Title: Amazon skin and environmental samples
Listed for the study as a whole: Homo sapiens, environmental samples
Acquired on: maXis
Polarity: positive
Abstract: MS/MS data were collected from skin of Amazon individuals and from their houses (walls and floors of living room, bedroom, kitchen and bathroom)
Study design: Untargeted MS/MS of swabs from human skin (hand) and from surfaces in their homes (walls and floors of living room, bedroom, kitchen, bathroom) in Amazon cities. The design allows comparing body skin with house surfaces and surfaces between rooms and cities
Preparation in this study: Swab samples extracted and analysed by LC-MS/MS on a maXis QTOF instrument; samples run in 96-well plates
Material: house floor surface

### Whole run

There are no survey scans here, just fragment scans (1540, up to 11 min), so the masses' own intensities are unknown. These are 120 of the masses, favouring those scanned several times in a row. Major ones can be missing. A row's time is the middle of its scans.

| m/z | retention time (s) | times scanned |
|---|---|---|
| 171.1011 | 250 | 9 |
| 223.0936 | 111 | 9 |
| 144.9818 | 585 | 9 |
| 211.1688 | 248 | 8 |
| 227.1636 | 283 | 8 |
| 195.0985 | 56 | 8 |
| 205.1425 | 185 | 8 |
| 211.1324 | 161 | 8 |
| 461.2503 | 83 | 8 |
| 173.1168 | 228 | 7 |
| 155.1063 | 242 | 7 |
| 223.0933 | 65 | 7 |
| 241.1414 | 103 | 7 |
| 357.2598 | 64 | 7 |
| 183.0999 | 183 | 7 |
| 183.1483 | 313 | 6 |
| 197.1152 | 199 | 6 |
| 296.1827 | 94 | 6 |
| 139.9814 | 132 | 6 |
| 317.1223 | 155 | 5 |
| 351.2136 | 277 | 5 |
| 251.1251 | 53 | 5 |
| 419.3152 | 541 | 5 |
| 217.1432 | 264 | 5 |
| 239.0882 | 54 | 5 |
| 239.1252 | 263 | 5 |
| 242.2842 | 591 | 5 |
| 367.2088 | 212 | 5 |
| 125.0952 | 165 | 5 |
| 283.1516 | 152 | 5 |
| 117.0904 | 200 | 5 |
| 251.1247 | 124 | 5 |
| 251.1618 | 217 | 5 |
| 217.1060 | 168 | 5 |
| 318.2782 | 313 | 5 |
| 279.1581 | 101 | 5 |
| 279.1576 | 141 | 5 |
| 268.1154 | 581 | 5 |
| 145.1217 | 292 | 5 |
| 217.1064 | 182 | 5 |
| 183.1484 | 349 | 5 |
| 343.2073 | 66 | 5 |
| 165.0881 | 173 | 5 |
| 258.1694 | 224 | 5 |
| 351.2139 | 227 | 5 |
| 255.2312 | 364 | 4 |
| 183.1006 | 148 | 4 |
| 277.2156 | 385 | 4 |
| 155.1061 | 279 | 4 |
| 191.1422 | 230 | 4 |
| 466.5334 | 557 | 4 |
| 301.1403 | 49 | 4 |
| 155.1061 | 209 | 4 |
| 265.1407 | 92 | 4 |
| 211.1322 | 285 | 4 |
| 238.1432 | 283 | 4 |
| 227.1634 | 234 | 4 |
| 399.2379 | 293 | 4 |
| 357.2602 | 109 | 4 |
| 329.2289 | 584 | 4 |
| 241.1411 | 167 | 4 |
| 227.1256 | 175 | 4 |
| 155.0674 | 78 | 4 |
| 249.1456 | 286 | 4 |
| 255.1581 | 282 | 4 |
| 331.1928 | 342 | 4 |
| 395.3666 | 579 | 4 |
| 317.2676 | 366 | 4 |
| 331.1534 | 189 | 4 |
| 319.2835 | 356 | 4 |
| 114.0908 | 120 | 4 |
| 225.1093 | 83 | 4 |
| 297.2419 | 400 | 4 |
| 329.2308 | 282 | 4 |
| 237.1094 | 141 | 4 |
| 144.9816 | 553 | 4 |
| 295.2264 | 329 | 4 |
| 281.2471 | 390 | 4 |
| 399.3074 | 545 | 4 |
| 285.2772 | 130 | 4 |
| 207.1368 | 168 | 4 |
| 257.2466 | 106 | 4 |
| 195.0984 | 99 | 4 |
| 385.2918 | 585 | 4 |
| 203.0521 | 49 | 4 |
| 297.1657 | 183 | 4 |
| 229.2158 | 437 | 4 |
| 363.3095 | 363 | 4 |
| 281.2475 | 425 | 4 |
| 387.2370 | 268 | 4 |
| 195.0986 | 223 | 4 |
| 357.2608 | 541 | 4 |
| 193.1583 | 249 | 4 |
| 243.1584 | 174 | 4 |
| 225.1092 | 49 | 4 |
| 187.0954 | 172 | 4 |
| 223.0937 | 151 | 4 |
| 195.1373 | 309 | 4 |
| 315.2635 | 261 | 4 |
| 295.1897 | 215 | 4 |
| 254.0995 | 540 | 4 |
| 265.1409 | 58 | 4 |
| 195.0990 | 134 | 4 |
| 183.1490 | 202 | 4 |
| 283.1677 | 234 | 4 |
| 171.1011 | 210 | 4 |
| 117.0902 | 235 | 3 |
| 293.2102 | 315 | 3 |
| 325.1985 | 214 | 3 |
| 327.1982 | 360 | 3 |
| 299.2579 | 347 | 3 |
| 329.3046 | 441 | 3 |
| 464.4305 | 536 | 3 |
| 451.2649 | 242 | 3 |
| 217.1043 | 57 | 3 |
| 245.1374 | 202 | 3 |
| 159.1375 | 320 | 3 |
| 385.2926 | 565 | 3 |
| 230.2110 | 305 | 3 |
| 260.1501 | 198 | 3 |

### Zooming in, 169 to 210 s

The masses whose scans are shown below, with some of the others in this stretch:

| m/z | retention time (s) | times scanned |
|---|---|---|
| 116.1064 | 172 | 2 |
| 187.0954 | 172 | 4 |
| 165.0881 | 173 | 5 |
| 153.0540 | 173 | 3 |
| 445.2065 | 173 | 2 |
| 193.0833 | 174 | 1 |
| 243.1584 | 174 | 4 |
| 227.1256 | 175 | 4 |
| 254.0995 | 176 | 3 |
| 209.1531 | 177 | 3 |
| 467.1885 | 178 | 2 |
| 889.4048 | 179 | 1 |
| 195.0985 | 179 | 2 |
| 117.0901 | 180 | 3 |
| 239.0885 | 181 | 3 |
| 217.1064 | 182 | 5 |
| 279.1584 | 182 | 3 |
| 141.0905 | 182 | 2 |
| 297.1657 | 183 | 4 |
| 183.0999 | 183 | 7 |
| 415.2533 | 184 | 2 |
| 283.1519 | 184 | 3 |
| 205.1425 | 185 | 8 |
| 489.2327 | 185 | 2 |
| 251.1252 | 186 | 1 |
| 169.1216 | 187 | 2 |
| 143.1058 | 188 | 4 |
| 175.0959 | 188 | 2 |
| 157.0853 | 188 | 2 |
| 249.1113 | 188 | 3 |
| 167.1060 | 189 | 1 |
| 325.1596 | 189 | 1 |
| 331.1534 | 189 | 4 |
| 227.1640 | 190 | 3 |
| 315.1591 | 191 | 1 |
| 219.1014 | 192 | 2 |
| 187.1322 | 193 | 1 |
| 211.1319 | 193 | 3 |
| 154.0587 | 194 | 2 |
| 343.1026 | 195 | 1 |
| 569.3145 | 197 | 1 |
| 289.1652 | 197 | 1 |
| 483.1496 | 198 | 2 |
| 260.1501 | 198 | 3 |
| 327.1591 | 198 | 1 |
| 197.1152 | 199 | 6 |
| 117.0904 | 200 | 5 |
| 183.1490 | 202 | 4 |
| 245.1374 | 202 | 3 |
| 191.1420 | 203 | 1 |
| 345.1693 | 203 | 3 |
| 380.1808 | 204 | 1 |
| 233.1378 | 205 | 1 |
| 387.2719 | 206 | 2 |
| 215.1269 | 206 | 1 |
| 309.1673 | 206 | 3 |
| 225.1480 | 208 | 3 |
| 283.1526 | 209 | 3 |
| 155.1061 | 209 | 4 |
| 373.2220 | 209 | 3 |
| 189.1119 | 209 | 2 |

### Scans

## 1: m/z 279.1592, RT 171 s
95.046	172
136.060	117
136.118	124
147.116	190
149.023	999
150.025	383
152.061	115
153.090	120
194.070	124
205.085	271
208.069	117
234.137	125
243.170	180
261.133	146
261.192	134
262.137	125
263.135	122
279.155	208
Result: Ion C16H23O4+, likely [M+H]+ of C16H22O4; structure open.

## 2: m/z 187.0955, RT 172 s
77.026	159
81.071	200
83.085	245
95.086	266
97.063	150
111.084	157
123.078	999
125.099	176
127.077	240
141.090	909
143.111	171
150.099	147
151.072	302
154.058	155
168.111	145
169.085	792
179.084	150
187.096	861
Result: The ion is C9H15O4+. A better scan would help confirm this.

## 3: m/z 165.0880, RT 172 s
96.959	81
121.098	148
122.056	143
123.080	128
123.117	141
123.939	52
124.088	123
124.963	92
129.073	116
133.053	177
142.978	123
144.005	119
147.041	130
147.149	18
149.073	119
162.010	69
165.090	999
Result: Tentative composition C8H14NaO2+. A better scan would help confirm this.

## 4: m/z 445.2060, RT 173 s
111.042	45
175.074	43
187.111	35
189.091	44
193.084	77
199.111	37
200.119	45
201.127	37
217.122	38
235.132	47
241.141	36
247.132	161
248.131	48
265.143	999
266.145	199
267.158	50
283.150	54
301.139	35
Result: [M+H]+ of C21H32O10; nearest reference CC(C=CC1(O)C2(C)COC1(C)CC(OC1OC(CO)C(O)C(O)C1O)C2)=CC(=O)O, or a close isomer.
Peaks:
  m/z 187.111 C13H15O+
  m/z 199.111 C14H15O+
  m/z 217.122 C14H17O2+
  m/z 235.132 C14H19O3+
  m/z 247.132 C15H19O3+
  m/z 265.143 C15H21O4+

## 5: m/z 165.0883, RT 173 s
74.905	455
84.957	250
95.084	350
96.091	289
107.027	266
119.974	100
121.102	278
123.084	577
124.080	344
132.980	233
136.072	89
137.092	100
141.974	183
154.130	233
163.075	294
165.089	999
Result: Tentative composition C8H14NaO2+. A better scan would help confirm this.

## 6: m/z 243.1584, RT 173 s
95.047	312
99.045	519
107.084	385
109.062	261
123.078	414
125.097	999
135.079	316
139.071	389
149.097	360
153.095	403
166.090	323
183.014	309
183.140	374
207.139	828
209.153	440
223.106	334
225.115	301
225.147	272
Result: Tentative composition C13H23O4+. Some main peaks are unassigned, so the spectrum may be mixed.

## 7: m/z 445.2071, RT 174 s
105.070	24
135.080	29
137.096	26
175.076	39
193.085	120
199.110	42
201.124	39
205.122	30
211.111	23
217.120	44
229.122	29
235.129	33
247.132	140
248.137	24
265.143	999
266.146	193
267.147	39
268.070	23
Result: C21H32O10, [M+H]+: CC(C=CC1(O)C2(C)COC1(C)CC(OC1OC(CO)C(O)C(O)C1O)C2)=CC(=O)O or an isomer (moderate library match).
Peaks:
  m/z 193.085 C11H13O3+
  m/z 211.111 C15H15O+
  m/z 229.122 C15H17O2+
  m/z 247.132 C15H19O3+
  m/z 265.143 C15H21O4+

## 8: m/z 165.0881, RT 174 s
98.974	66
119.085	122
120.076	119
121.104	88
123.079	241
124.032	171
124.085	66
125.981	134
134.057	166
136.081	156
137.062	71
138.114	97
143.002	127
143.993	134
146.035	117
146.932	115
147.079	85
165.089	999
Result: Tentative composition C8H14NaO2+. A better scan would help confirm this.

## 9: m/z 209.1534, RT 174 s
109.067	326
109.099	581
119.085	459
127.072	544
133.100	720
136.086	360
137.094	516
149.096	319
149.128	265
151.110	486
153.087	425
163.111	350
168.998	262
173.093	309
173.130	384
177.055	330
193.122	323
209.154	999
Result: Tentative composition C13H21O2+.

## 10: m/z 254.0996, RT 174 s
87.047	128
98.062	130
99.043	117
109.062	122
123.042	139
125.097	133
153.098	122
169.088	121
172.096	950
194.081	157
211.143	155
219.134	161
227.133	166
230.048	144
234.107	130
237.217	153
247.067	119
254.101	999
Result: The ion is C10H17NNaO5+. Another ion of the same compound would help confirm this.

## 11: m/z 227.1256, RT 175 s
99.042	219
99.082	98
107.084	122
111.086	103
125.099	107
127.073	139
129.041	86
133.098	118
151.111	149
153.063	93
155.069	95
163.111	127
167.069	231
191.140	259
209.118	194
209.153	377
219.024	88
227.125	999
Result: No annotation.

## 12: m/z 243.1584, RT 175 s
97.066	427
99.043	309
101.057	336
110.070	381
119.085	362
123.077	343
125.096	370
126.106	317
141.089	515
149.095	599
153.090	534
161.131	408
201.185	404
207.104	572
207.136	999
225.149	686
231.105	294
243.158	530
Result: Precursor loses 2 H2O to 207.136.

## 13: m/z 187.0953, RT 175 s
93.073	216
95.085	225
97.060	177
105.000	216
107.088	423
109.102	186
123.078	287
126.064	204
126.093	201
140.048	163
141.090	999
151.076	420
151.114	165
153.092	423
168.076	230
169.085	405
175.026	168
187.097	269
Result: The ion is C9H15O4+. A better scan would help confirm this.

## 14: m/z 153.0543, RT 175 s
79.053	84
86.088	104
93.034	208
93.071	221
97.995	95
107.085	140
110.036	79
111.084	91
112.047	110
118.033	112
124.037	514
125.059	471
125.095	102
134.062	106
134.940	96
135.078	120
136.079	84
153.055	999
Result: Ion C8H9O3+, likely [M+H]+ of C8H8O3; structure open.

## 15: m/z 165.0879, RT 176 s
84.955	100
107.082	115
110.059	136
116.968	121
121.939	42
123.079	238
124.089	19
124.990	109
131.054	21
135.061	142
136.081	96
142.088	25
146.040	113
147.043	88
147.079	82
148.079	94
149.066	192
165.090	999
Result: Tentative composition C8H14NaO2+. A better scan would help confirm this.

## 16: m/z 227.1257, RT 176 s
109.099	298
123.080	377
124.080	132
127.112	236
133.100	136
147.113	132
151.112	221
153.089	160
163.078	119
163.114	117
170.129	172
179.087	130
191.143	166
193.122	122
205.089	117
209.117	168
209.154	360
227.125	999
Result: The ion is C10H20NaO4+. Another ion of the same compound would help confirm this.

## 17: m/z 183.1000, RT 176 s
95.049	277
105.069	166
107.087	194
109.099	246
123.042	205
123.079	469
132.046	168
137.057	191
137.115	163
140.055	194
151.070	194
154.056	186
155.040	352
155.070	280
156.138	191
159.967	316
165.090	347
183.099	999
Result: Tentative composition C8H16NaO3+. A better scan would help confirm this.

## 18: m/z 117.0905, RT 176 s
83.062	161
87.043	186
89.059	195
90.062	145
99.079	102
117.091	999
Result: Tentative composition C6H13O2+. May be an in-source fragment. Estimated probability 0.60.
Peaks:
  m/z 87.043 C4H7O2+ (loss of C2H6)
  m/z 89.059 C4H9O2+ (loss of C2H4)
  m/z 99.079 C6H11O+ (loss of H2O)
  m/z 117.091 C6H13O2+ (precursor)

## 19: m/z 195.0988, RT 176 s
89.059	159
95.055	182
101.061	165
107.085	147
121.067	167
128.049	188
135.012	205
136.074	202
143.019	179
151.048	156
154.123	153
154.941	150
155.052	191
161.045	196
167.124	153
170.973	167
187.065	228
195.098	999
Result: Fragments with one fitting formula: 89.059 C4H9O2+. Possible markers: 89.059 (polyethylene glycol unit).

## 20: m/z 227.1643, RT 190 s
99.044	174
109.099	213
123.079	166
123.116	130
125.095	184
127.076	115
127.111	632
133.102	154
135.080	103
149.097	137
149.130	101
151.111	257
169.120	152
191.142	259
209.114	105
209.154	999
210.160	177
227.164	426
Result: Ion C13H23O3+, likely [M+H]+ of C13H22O3; structure open. Estimated probability 0.93.
Peaks:
  m/z 99.044 C5H7O2+
  m/z 123.116 C9H15+
  m/z 125.095 C8H13O+
  m/z 127.076 C7H11O2+
  m/z 133.102 C10H13+
  m/z 151.111 C10H15O+ (loss of C3H8O2)
  m/z 191.142 C13H19O+ (loss of 2 H2O)
  m/z 209.154 C13H21O2+ (loss of H2O)
  m/z 227.164 C13H23O3+ (precursor)

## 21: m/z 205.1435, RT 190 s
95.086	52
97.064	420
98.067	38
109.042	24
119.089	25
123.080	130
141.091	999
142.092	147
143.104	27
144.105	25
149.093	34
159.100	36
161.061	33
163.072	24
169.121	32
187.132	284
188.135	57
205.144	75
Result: Ion C10H21O4+, likely [M+H]+ of C10H20O4; structure open. Estimated probability 0.94.
Peaks:
  m/z 95.086 C7H11+
  m/z 97.064 C6H9O+
  m/z 123.080 C8H11O+
  m/z 141.091 C8H13O2+
  m/z 187.132 C10H19O3+ (loss of H2O)
  m/z 205.144 C10H21O4+ (precursor)

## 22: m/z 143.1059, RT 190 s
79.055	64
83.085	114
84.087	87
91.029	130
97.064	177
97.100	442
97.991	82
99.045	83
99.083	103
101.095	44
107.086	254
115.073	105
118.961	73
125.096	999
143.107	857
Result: Ion C8H15O2+, likely [M+H]+ of C8H14O2; structure open. Estimated probability 0.93.
Peaks:
  m/z 79.055 C6H7+
  m/z 83.085 C6H11+ (loss of C2H4O2)
  m/z 97.064 C6H9O+ (loss of C2H6O)
  m/z 99.045 C5H7O2+ (loss of C3H8)
  m/z 101.095 C6H13O+ (loss of C2H2O)
  m/z 107.086 C8H11+ (loss of 2 H2O)
  m/z 125.096 C8H13O+ (loss of H2O)
  m/z 143.107 C8H15O2+ (precursor)
Possible structures for C8H14O2 [M+H]+ (probability):
  gamma-Octanolactone, CCCCC1CCC(=O)O1, p=9%
  3,6-Octanedione, CCC(=O)CCC(=O)CC, p=4%
  6-methylheptane-2,5-dione, CC(=O)CCC(=O)C(C)C, p=4%
  3-methylheptane-2,6-dione, CC(=O)CCC(C)C(C)=O, p=3%
  2,5-Octanedione, CCCC(=O)CCC(C)=O, p=3%
  not listed, p=77%

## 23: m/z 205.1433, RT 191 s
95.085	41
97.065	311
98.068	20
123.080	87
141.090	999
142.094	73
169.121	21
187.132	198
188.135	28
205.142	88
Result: Ion C10H21O4+, likely [M+H]+ of C10H20O4; structure open. Estimated probability 0.96.
Peaks:
  m/z 95.085 C7H11+
  m/z 97.065 C6H9O+
  m/z 123.080 C8H11O+
  m/z 141.090 C8H13O2+
  m/z 187.132 C10H19O3+ (loss of H2O)
  m/z 205.142 C10H21O4+ (precursor)

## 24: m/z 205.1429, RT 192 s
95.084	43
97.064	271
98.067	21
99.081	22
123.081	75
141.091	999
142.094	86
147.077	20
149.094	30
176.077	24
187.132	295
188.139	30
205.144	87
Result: Ion C10H21O4+, likely [M+H]+ of C10H20O4; structure open. Estimated probability 0.95.
Peaks:
  m/z 97.064 C6H9O+
  m/z 123.081 C8H11O+
  m/z 141.091 C8H13O2+
  m/z 187.132 C10H19O3+ (loss of H2O)
  m/z 205.144 C10H21O4+ (precursor)

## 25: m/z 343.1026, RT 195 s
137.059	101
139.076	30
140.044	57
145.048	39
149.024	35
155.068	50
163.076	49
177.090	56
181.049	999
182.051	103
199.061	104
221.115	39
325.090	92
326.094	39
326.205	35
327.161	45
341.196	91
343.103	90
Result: The ion is C15H19O9+. Estimated probability 0.99.
Peaks:
  m/z 137.059 C8H9O2+
  m/z 163.076 C10H11O2+
  m/z 177.090 C11H13O2+
  m/z 181.049 C9H9O4+
  m/z 199.061 C9H11O5+
  m/z 325.090 C15H17O8+ (loss of H2O)
  m/z 343.103 C15H19O9+ (precursor)

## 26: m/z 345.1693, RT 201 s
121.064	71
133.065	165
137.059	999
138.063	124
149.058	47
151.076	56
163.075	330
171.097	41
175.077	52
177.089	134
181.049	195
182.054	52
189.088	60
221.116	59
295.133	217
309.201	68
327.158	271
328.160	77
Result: The ion is C20H25O5+. Estimated probability 1.00.
Peaks:
  m/z 121.064 C8H9O+
  m/z 133.065 C9H9O+
  m/z 137.059 C8H9O2+
  m/z 163.075 C10H11O2+
  m/z 181.049 C9H9O4+
  m/z 221.116 C13H17O3+
  m/z 295.133 C19H19O3+
  m/z 327.158 C20H23O4+ (loss of H2O)

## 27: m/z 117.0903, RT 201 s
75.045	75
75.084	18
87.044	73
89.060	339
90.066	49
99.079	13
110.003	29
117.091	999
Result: Ion C6H13O2+, likely [M+H]+ of C6H12O2; structure open. Estimated probability 0.97.
Peaks:
  m/z 75.045 C3H7O2+ (loss of C3H6)
  m/z 87.044 C4H7O2+ (loss of C2H6)
  m/z 89.060 C4H9O2+ (loss of C2H4)
  m/z 117.091 C6H13O2+ (precursor)
Possible structures for C6H12O2 [M+H]+ (probability):
  hexanoate, CCCCCC(=O)O, p=37%
  4-Methylvaleric acid, CC(C)CCC(=O)O, p=7%
  2-Methylvaleric Acid, CCCC(C)C(=O)O, p=4%
  2,2-dimethylbutyric acid, CCC(C)(C)C(=O)O, p=3%
  2-ethylbutyric acid, CCC(CC)C(=O)O, p=3%
  not listed, p=46%

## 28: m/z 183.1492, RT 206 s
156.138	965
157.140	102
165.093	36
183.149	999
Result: Ion C10H19N2O+, likely [M+H]+ of C10H18N2O; structure open. Estimated probability 0.98.
Peaks:
  m/z 156.138 C9H18NO+ (loss of HCN)
  m/z 183.149 C10H19N2O+ (precursor)

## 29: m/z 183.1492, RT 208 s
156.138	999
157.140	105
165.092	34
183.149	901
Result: Ion C10H19N2O+, likely [M+H]+ of C10H18N2O; structure open. Estimated probability 0.98.
Peaks:
  m/z 156.138 C9H18NO+ (loss of HCN)
  m/z 183.149 C10H19N2O+ (precursor)

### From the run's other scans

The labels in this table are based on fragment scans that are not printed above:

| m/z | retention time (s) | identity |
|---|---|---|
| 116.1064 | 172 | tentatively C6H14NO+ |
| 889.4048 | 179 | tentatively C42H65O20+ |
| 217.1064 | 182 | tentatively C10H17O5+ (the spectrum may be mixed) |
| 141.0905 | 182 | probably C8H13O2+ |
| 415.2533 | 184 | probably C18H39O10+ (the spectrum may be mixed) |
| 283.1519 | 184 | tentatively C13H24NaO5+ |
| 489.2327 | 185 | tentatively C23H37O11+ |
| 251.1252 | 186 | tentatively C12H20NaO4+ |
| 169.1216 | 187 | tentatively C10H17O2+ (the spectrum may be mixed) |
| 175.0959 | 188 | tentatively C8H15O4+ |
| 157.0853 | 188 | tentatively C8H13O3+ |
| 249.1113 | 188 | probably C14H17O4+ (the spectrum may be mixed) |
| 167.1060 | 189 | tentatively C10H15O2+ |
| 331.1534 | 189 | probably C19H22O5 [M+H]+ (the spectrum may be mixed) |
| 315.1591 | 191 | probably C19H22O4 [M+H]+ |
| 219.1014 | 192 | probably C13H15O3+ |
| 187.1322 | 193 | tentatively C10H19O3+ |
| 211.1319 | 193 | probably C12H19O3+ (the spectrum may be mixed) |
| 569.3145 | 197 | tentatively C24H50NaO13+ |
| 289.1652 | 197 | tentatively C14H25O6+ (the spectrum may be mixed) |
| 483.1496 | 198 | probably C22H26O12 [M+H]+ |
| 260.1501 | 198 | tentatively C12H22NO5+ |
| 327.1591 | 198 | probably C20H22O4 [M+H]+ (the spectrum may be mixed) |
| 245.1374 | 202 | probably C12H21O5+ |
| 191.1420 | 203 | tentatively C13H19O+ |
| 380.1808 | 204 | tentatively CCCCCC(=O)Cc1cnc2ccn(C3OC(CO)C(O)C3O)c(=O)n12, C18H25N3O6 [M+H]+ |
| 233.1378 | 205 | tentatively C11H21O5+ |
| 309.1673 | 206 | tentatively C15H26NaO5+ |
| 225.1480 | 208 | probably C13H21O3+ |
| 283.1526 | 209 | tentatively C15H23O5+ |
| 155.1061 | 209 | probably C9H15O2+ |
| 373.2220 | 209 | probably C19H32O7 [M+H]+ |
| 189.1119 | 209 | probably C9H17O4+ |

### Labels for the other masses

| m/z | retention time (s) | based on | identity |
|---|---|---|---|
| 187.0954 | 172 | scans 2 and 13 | probably C9H15O4+ |
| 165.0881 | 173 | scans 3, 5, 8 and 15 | tentatively C8H14NaO2+ |
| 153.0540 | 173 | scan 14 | probably C8H8O3 [M+H]+ |
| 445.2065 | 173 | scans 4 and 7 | tentatively CC(C=CC1(O)C2(C)COC1(C)CC(OC1OC(CO)C(O)C(O)C1O)C2)=CC(=O)O or an isomer, C21H32O10 [M+H]+ |
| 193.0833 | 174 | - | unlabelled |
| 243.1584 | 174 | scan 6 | tentatively C13H23O4+ (the spectrum may be mixed) |
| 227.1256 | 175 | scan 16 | probably C10H20NaO4+ |
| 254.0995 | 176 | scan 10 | probably C10H17NNaO5+ |
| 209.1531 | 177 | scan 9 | tentatively C13H21O2+ |
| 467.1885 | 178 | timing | probably [M+Na]+ of the molecule that gives 445.2065 (C21H32O10) |
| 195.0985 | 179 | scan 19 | unlabelled |
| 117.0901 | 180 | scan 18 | tentatively C6H13O2+ |
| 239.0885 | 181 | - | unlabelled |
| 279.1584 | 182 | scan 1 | probably C16H22O4 [M+H]+ |
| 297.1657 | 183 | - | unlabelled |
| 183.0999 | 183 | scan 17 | tentatively C8H16NaO3+ |
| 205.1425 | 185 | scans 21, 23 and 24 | probably C10H20O4 [M+H]+ |
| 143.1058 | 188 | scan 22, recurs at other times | probably C8H14O2 [M+H]+ (perhaps background, or a peak's tail) |
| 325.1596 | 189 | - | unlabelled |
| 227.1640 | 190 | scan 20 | probably C13H22O3 [M+H]+ |
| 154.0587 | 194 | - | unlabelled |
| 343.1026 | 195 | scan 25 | C15H19O9+ |
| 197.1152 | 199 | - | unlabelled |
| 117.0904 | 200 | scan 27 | probably C6H12O2 [M+H]+ |
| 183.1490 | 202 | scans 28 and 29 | probably C10H18N2O [M+H]+ |
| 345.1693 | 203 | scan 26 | C20H25O5+ |
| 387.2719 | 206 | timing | probably [2M+Na]+ of the molecule that gives 183.1490 (C10H18N2O) |
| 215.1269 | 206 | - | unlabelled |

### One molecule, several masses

- At 173 s, 2 masses probably come from one molecule, tentatively CC(C=CC1(O)C2(C)COC1(C)CC(OC1OC(CO)C(O)C(O)C1O)C2)=CC(=O)O or an isomer (C21H32O10): 445.2065 [M+H]+ and 467.1885 [M+Na]+.
- At 202 s, 2 masses probably come from one molecule, C10H18N2O: 183.1490 [M+H]+ and 387.2719 [2M+Na]+.